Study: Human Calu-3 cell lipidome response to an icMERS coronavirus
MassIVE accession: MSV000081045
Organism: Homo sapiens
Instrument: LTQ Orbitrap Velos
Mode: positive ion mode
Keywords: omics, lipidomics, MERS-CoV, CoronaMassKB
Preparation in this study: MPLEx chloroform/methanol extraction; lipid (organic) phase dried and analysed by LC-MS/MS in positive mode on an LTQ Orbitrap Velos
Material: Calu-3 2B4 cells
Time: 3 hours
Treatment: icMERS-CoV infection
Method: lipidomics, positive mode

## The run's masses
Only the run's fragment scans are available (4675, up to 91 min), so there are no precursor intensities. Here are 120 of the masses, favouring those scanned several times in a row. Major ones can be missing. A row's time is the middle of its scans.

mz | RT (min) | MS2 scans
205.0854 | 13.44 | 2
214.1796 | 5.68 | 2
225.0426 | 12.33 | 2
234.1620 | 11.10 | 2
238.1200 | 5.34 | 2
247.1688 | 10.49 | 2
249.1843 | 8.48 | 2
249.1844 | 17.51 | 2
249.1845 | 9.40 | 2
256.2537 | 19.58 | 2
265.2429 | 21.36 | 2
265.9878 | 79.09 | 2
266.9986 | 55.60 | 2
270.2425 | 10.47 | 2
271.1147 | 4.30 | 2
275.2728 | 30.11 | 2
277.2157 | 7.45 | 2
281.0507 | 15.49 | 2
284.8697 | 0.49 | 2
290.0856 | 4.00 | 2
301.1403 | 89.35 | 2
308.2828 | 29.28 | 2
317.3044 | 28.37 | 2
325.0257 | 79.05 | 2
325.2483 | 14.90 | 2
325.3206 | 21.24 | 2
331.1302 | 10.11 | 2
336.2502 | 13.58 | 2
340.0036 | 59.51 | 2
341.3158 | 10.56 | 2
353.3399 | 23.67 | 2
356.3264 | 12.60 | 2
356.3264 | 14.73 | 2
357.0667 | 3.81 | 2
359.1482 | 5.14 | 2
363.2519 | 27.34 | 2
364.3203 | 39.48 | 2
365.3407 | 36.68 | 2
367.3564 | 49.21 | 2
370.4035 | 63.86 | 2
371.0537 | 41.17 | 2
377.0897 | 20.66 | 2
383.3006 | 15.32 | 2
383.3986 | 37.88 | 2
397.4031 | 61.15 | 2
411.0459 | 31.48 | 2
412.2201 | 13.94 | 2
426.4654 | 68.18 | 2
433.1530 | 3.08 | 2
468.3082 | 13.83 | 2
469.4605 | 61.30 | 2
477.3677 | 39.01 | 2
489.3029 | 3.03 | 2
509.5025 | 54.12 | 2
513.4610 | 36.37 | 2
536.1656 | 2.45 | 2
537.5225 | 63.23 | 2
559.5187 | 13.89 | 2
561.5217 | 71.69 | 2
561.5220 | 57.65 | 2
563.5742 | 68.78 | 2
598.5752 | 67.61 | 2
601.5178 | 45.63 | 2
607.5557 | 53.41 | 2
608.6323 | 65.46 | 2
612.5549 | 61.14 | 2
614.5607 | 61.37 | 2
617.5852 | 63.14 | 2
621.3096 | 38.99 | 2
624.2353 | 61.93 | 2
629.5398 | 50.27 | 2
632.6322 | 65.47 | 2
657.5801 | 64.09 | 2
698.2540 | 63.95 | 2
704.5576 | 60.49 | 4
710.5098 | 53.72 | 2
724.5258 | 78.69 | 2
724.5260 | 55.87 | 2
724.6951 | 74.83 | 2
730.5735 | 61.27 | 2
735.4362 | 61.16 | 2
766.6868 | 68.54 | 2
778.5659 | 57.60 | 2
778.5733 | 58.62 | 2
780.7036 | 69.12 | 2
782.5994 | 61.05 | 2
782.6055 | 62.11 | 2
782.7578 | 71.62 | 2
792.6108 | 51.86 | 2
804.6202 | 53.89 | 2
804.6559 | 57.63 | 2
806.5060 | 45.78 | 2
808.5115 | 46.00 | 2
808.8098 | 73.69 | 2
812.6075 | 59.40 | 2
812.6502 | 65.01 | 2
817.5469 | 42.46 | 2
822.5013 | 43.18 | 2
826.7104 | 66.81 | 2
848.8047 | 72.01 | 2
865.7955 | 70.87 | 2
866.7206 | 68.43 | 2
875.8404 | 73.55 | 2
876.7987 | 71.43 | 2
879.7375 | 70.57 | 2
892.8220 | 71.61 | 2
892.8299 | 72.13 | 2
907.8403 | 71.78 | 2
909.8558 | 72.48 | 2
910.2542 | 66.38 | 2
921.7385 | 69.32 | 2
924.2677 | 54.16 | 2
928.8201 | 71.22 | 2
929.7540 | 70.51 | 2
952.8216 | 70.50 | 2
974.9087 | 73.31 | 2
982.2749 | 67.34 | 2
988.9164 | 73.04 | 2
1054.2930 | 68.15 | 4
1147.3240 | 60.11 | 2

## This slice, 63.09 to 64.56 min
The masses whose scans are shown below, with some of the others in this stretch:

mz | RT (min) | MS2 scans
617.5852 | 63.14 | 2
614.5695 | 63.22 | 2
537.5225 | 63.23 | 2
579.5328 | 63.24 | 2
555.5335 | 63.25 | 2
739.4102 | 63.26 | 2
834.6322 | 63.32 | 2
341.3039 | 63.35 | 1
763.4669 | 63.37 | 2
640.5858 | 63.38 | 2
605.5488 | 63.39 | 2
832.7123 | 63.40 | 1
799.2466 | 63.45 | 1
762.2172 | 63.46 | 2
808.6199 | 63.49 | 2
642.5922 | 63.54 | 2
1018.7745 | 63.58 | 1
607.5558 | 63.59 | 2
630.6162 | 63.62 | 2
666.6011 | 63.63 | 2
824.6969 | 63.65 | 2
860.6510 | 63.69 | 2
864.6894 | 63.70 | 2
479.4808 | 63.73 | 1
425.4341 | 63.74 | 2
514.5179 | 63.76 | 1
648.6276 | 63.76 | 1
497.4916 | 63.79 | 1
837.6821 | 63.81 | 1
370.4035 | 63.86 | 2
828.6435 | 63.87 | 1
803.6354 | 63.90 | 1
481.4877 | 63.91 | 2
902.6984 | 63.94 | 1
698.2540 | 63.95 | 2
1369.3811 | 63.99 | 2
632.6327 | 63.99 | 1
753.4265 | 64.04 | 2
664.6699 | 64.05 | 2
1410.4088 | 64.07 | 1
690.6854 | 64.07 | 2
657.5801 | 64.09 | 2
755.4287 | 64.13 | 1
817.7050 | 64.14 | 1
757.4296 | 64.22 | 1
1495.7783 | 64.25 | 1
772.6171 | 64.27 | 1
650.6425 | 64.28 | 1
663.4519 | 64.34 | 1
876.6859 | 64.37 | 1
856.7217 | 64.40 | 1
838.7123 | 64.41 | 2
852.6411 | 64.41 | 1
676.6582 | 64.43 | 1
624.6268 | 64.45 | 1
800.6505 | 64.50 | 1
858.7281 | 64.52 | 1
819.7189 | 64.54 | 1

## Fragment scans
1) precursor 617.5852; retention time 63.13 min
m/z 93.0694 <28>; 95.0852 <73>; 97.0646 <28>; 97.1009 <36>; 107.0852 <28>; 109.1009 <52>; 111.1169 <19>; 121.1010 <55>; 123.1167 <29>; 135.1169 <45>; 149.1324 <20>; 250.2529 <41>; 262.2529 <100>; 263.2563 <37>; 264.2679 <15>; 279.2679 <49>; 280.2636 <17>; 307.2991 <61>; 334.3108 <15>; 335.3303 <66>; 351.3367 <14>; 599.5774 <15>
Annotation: Best ion formula, uncertain: C41H77O3+. This scan alone may not settle the call.
Fragment ions: m/z 93.0694 C7H9+ | m/z 95.0852 C7H11+ | m/z 97.0646 C6H9O+ | m/z 97.1009 C7H13+ | m/z 107.0852 C8H11+ | m/z 109.1009 C8H13+ | m/z 111.1169 C8H15+ | m/z 121.1010 C9H13+ | m/z 123.1167 C9H15+ | m/z 135.1169 C10H15+ | m/z 149.1324 C11H17+ | m/z 279.2679 C19H35O+ | m/z 307.2991 C21H39O+ | m/z 335.3303 C23H43O+ | m/z 599.5774 C41H75O2+ (loss of H2O)

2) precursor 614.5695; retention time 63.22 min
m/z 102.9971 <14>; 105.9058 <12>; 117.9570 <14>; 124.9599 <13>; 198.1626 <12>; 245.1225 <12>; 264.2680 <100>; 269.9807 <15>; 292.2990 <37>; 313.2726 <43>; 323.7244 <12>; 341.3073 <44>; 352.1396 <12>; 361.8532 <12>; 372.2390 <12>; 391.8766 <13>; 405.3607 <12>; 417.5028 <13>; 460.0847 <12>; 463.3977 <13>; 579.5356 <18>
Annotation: Composition C37H76NO5+; not identified further.

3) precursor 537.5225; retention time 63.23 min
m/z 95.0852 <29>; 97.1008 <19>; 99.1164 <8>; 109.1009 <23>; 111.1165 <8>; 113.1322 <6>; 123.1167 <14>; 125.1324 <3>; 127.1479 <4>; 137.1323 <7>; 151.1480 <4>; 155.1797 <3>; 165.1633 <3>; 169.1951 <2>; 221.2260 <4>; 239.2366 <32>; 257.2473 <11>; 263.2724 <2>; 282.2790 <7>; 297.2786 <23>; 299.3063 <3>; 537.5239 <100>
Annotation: Best ion formula, uncertain: C35H69O3+. This ion alone may not settle the call.
Fragment ions: m/z 95.0852 C7H11+ | m/z 97.1008 C7H13+ | m/z 99.1164 C7H15+ | m/z 109.1009 C8H13+ | m/z 111.1165 C8H15+ | m/z 113.1322 C8H17+ | m/z 123.1167 C9H15+ | m/z 125.1324 C9H17+ | m/z 127.1479 C9H19+ | m/z 137.1323 C10H17+ | m/z 151.1480 C11H19+ | m/z 155.1797 C11H23+ | m/z 165.1633 C12H21+ | m/z 169.1951 C12H25+ | m/z 221.2260 C16H29+ | m/z 239.2366 C16H31O+ | m/z 257.2473 C16H33O2+ | m/z 263.2724 C19H35+ | m/z 297.2786 C19H37O2+ | m/z 537.5239 precursor

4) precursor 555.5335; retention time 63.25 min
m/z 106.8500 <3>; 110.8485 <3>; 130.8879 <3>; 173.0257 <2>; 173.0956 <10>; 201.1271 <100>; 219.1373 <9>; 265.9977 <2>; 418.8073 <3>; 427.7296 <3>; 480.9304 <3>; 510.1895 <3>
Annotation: Best ion formula, uncertain: C35H71O4+. This scan alone may not settle the call.

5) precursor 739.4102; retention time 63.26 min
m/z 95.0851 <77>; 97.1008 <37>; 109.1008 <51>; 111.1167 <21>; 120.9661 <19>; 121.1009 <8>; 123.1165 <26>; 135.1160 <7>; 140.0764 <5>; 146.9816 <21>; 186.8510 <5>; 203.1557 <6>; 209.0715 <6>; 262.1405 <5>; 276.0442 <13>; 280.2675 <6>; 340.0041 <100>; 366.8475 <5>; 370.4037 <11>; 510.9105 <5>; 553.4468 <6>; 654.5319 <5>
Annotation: Small ions: 135.1160 C10H15+, 123.1165 C9H15+, 121.1009 C9H13+, 111.1167 C8H15+, 109.1008 C8H13+, 97.1008 C7H13+, 95.0851 C7H11+. No confident formula. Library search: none.

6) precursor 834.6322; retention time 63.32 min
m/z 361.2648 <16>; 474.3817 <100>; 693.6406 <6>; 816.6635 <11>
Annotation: Composition C49H89NO7P+; not identified further. Likely class: Glycerophospholipids. This scan alone may not settle the call.

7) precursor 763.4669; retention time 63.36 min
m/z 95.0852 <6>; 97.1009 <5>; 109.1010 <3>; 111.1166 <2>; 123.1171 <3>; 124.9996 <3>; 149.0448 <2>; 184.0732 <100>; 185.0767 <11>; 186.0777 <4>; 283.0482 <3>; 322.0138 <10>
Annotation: Small ions: 97.1009 C7H13+, 95.0852 C7H11+. No confident formula. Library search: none.

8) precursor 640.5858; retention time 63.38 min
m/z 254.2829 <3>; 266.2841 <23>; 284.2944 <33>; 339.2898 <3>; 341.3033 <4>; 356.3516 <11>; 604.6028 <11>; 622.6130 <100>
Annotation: Composition C39H78NO5+; not identified further. Much of the strong signal is not assigned to this ion.

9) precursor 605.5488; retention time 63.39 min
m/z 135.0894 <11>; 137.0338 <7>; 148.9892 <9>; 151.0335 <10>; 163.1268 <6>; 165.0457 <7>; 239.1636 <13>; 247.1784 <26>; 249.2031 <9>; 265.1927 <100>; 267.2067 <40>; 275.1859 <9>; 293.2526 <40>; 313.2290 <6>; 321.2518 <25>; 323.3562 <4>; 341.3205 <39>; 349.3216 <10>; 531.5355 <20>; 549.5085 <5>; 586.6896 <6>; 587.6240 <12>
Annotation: Composition C39H73O4+; not identified further. This scan alone may not settle the call.

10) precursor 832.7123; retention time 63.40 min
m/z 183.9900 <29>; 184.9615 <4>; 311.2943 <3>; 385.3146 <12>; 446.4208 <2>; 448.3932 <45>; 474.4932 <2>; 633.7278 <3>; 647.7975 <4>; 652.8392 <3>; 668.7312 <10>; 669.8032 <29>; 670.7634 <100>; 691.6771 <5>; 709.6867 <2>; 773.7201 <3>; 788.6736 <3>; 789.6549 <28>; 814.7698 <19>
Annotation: Best ion formula, uncertain: C48H96NO9+. The selected precursor is its M+2 isotope peak.

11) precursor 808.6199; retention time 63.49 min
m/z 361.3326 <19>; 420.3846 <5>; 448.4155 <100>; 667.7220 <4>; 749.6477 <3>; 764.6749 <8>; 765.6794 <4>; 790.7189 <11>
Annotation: Composition C47H87NO7P+; not identified further. Likely class: Glycerophospholipids. This scan alone may not settle the call.
Fragment ions: m/z 361.3326 C24H43NO+• | m/z 420.3846 C27H50NO2+ | m/z 448.4155 C29H54NO2+

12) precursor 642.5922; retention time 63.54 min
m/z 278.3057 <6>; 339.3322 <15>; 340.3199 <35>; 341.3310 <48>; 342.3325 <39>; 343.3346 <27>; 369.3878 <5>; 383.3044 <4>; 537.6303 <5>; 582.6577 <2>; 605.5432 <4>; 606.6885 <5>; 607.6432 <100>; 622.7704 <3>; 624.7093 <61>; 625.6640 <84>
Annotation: Best ion formula, uncertain: C39H78NO5+. The selected precursor is its M+2 isotope peak.

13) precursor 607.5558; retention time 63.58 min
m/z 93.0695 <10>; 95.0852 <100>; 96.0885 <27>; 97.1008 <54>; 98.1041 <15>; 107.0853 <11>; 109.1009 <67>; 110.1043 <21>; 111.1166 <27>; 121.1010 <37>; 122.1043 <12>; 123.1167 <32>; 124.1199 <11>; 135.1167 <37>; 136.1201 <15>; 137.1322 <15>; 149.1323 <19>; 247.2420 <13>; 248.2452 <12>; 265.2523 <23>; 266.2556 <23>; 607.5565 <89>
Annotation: Small ions: 149.1323 C11H17+, 137.1322 C10H17+, 135.1167 C10H15+, 123.1167 C9H15+, 121.1010 C9H13+, 111.1166 C8H15+, 109.1009 C8H13+, 107.0853 C8H11+, 97.1008 C7H13+, 95.0852 C7H11+, 93.0695 C7H9+. Candidate ion formulas, none certain: C41H71N2O+, score 0.09. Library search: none.

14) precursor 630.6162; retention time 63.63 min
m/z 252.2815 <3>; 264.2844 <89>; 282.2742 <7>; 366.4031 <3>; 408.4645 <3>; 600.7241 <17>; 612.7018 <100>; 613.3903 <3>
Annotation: Composition C42H80NO2+; not identified further. This scan alone may not settle the call. Much of the strong signal is not assigned to this ion.

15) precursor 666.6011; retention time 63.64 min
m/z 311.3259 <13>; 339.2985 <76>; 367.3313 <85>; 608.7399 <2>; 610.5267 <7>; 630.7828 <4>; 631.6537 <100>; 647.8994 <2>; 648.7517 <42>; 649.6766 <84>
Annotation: Best ion formula, uncertain: C41H80NO5+. Much of the strong signal is not assigned to this ion.

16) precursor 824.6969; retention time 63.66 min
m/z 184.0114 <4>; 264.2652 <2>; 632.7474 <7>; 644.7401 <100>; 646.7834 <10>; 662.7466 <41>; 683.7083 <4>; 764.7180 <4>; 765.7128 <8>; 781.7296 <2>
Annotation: Best ion formula, uncertain: C49H94NO8+. This scan alone may not settle the call. Much of the strong signal is not assigned to this ion.

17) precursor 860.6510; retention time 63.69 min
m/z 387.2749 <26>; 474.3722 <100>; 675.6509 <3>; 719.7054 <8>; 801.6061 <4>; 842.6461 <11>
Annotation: Composition C51H91NO7P+; not identified further. This scan alone may not settle the call.
Fragment ions: m/z 474.3722 C26H53NO4P+

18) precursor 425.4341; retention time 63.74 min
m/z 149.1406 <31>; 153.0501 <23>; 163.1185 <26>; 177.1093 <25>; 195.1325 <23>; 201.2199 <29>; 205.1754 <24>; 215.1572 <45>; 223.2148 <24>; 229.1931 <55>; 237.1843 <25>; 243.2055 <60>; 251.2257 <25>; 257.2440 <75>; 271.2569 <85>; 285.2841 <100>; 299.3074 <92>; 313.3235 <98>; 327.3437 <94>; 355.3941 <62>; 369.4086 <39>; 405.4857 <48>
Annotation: Best ion formula, uncertain: C28H57O2+. Much of the strong signal is not assigned to this ion.

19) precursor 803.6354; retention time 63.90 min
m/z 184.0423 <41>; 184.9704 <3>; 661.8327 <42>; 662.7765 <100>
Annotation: Best ion formula, uncertain: C45H89NO8P+. The selected precursor is its M+1 isotope peak.

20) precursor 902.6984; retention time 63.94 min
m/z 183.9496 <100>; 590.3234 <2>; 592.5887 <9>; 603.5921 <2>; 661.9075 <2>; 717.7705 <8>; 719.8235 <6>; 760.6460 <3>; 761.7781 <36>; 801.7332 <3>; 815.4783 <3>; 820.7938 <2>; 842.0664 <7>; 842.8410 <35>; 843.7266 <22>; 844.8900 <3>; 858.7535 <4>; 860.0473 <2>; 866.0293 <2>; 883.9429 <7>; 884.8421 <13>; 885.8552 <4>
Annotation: Best ion formula, uncertain: C52H98NNaO7P+. This ion alone may not settle the call. Much of the strong signal is not assigned to this ion.

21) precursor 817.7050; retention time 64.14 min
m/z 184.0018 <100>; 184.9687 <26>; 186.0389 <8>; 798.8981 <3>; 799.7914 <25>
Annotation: Best ion formula, uncertain: C47H96N2O6P+. The selected precursor is its M+2 isotope peak.

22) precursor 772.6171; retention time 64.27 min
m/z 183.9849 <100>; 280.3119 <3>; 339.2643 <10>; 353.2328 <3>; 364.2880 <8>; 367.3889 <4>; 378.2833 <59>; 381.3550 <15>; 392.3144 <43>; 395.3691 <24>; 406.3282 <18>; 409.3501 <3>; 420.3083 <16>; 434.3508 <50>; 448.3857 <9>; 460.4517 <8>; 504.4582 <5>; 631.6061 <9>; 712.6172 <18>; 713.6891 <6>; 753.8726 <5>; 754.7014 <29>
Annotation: Best ion formula, uncertain: C44H87NO7P+. This scan alone may not settle the call.

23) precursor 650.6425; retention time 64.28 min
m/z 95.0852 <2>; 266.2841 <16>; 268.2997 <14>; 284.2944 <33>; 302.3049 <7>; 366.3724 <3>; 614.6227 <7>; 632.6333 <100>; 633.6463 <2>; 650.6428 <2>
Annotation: A weak lead: Cer 42:1;O2, C42H83NO3, [M+H]+.
Fragment ions: m/z 266.2841 C18H36N+ | m/z 268.2997 C18H38N+ | m/z 284.2944 C18H38NO+ | m/z 302.3049 C18H40NO2+ | m/z 614.6227 C42H80NO+ (loss of 2 H2O) | m/z 632.6333 C42H82NO2+ (loss of H2O) | m/z 650.6428 precursor

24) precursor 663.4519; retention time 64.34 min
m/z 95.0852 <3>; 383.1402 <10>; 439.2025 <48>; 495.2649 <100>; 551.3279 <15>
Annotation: Likely Tris(2,4-di-tert-butylphenyl)phosphate, CC(C)(C)c1ccc(OP(=O)(Oc2ccc(C(C)(C)C)cc2C(C)(C)C)Oc2ccc(C(C)(C)C)cc2C(C)(C)C)c(C(C)(C)C)c1 or a close isomer (C42H63O4P, [M+H]+). Likely class: Organic phosphoric acids and derivatives.
Fragment ions: m/z 383.1402 C22H24O4P+ | m/z 439.2025 C26H32O4P+ | m/z 495.2649 C30H40O4P+ | m/z 551.3279 C34H48O4P+
Ranked candidates for C42H63O4P [M+H]+: Tris(2,4-di-tert-butylphenyl)phosphate, CC(C)(C)c1ccc(OP(=O)(Oc2ccc(C(C)(C)C)cc2C(C)(C)C)Oc2ccc(C(C)(C)C)cc2C(C)(C)C)c(C(C)(C)C)c1: 43% | tris(3,5-ditert-butylphenyl) phosphate, CC(C)(C)c1cc(OP(=O)(Oc2cc(C(C)(C)C)cc(C(C)(C)C)c2)Oc2cc(C(C)(C)C)cc(C(C)(C)C)c2)cc(C(C)(C)C)c1: 3% | none of these: 54%

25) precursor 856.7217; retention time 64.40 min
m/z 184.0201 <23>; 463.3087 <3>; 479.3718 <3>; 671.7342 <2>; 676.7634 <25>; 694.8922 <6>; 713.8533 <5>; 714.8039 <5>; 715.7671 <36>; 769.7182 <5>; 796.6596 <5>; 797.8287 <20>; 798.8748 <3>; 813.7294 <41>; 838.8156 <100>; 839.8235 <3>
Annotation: Best ion formula, uncertain: C50H98NO9+. This scan alone may not settle the call. Much of the strong signal is not assigned to this ion.

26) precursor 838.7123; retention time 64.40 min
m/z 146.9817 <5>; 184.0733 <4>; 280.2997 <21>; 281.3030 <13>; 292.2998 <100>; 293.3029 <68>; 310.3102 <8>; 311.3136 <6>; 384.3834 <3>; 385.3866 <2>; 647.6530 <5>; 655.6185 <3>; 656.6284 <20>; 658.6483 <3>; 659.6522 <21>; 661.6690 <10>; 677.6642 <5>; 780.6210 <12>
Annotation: A weak lead: HexCer 44:2;O2, C50H95NO8, [M+H]+.
Fragment ions: m/z 280.2997 C19H38N+ | m/z 292.2998 C20H38N+ | m/z 310.3102 C20H40NO+

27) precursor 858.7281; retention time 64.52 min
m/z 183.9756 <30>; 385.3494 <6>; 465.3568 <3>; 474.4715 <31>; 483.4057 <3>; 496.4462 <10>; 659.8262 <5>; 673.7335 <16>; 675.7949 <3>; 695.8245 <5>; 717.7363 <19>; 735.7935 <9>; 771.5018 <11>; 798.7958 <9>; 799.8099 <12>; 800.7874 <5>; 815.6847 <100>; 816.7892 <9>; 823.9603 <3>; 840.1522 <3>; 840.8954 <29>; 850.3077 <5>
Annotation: Best ion formula, uncertain: C50H98NO9+. The selected precursor is its M+2 isotope peak.

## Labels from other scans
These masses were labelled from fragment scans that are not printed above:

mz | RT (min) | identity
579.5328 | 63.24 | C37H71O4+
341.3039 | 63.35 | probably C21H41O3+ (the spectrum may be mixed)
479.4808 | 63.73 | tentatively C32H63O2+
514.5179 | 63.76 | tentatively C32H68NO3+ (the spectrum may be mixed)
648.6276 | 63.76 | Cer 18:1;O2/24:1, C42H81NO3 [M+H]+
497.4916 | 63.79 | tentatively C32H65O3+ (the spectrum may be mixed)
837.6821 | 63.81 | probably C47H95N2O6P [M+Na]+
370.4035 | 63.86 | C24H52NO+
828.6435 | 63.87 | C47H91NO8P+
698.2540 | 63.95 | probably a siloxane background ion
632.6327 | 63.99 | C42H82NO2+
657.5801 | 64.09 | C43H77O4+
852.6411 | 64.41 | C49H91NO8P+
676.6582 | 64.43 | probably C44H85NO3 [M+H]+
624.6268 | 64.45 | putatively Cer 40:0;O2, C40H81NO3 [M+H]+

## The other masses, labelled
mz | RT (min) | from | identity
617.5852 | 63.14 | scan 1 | tentatively C41H77O3+
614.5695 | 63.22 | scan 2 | probably C37H76NO5+
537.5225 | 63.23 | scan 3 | tentatively C35H69O3+
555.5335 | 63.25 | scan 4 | tentatively C35H71O4+
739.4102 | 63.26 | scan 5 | no label
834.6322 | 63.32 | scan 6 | probably C49H89NO7P+
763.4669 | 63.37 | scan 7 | no label
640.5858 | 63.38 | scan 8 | probably C39H78NO5+ (the spectrum may be mixed)
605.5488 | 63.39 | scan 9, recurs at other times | probably C39H73O4+ (perhaps background, or a peak's tail)
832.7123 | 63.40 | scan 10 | perhaps an isotope peak of C48H96NO9+
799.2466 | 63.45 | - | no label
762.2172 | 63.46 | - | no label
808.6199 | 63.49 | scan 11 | probably C47H87NO7P+
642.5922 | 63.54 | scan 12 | perhaps an isotope peak of C39H78NO5+
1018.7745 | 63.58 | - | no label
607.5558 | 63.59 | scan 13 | no label
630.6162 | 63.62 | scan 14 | probably C42H80NO2+ (the spectrum may be mixed)
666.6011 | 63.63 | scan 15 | tentatively C41H80NO5+ (the spectrum may be mixed)
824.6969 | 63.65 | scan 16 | tentatively C49H94NO8+ (the spectrum may be mixed)
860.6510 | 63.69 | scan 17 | probably C51H91NO7P+
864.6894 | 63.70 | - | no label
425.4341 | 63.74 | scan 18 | tentatively C28H57O2+ (the spectrum may be mixed)
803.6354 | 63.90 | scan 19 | perhaps an isotope peak of C45H89NO8P+
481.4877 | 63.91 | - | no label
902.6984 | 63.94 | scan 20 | tentatively C52H98NNaO7P+ (the spectrum may be mixed)
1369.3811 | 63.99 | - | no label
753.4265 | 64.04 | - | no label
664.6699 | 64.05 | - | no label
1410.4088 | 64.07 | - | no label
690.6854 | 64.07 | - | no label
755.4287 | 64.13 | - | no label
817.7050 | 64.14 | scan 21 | perhaps an isotope peak of C47H96N2O6P+
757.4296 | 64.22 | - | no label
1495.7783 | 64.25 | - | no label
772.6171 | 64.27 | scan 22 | tentatively C44H87NO7P+
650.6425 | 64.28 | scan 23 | tentatively Cer 42:1;O2, C42H83NO3 [M+H]+
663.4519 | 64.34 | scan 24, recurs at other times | likely Tris(2,4-di-tert-butylphenyl)phosphate or an isomer, C42H63O4P [M+H]+, usually a lab contaminant (perhaps background, or a peak's tail)
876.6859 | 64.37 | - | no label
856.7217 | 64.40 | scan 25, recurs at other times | tentatively C50H98NO9+ (the spectrum may be mixed) (perhaps background, or a peak's tail)
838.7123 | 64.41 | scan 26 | tentatively HexCer 44:2;O2, C50H95NO8 [M+H]+
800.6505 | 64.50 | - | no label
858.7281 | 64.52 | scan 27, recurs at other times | perhaps an isotope peak of C50H98NO9+ (perhaps background, or a peak's tail)
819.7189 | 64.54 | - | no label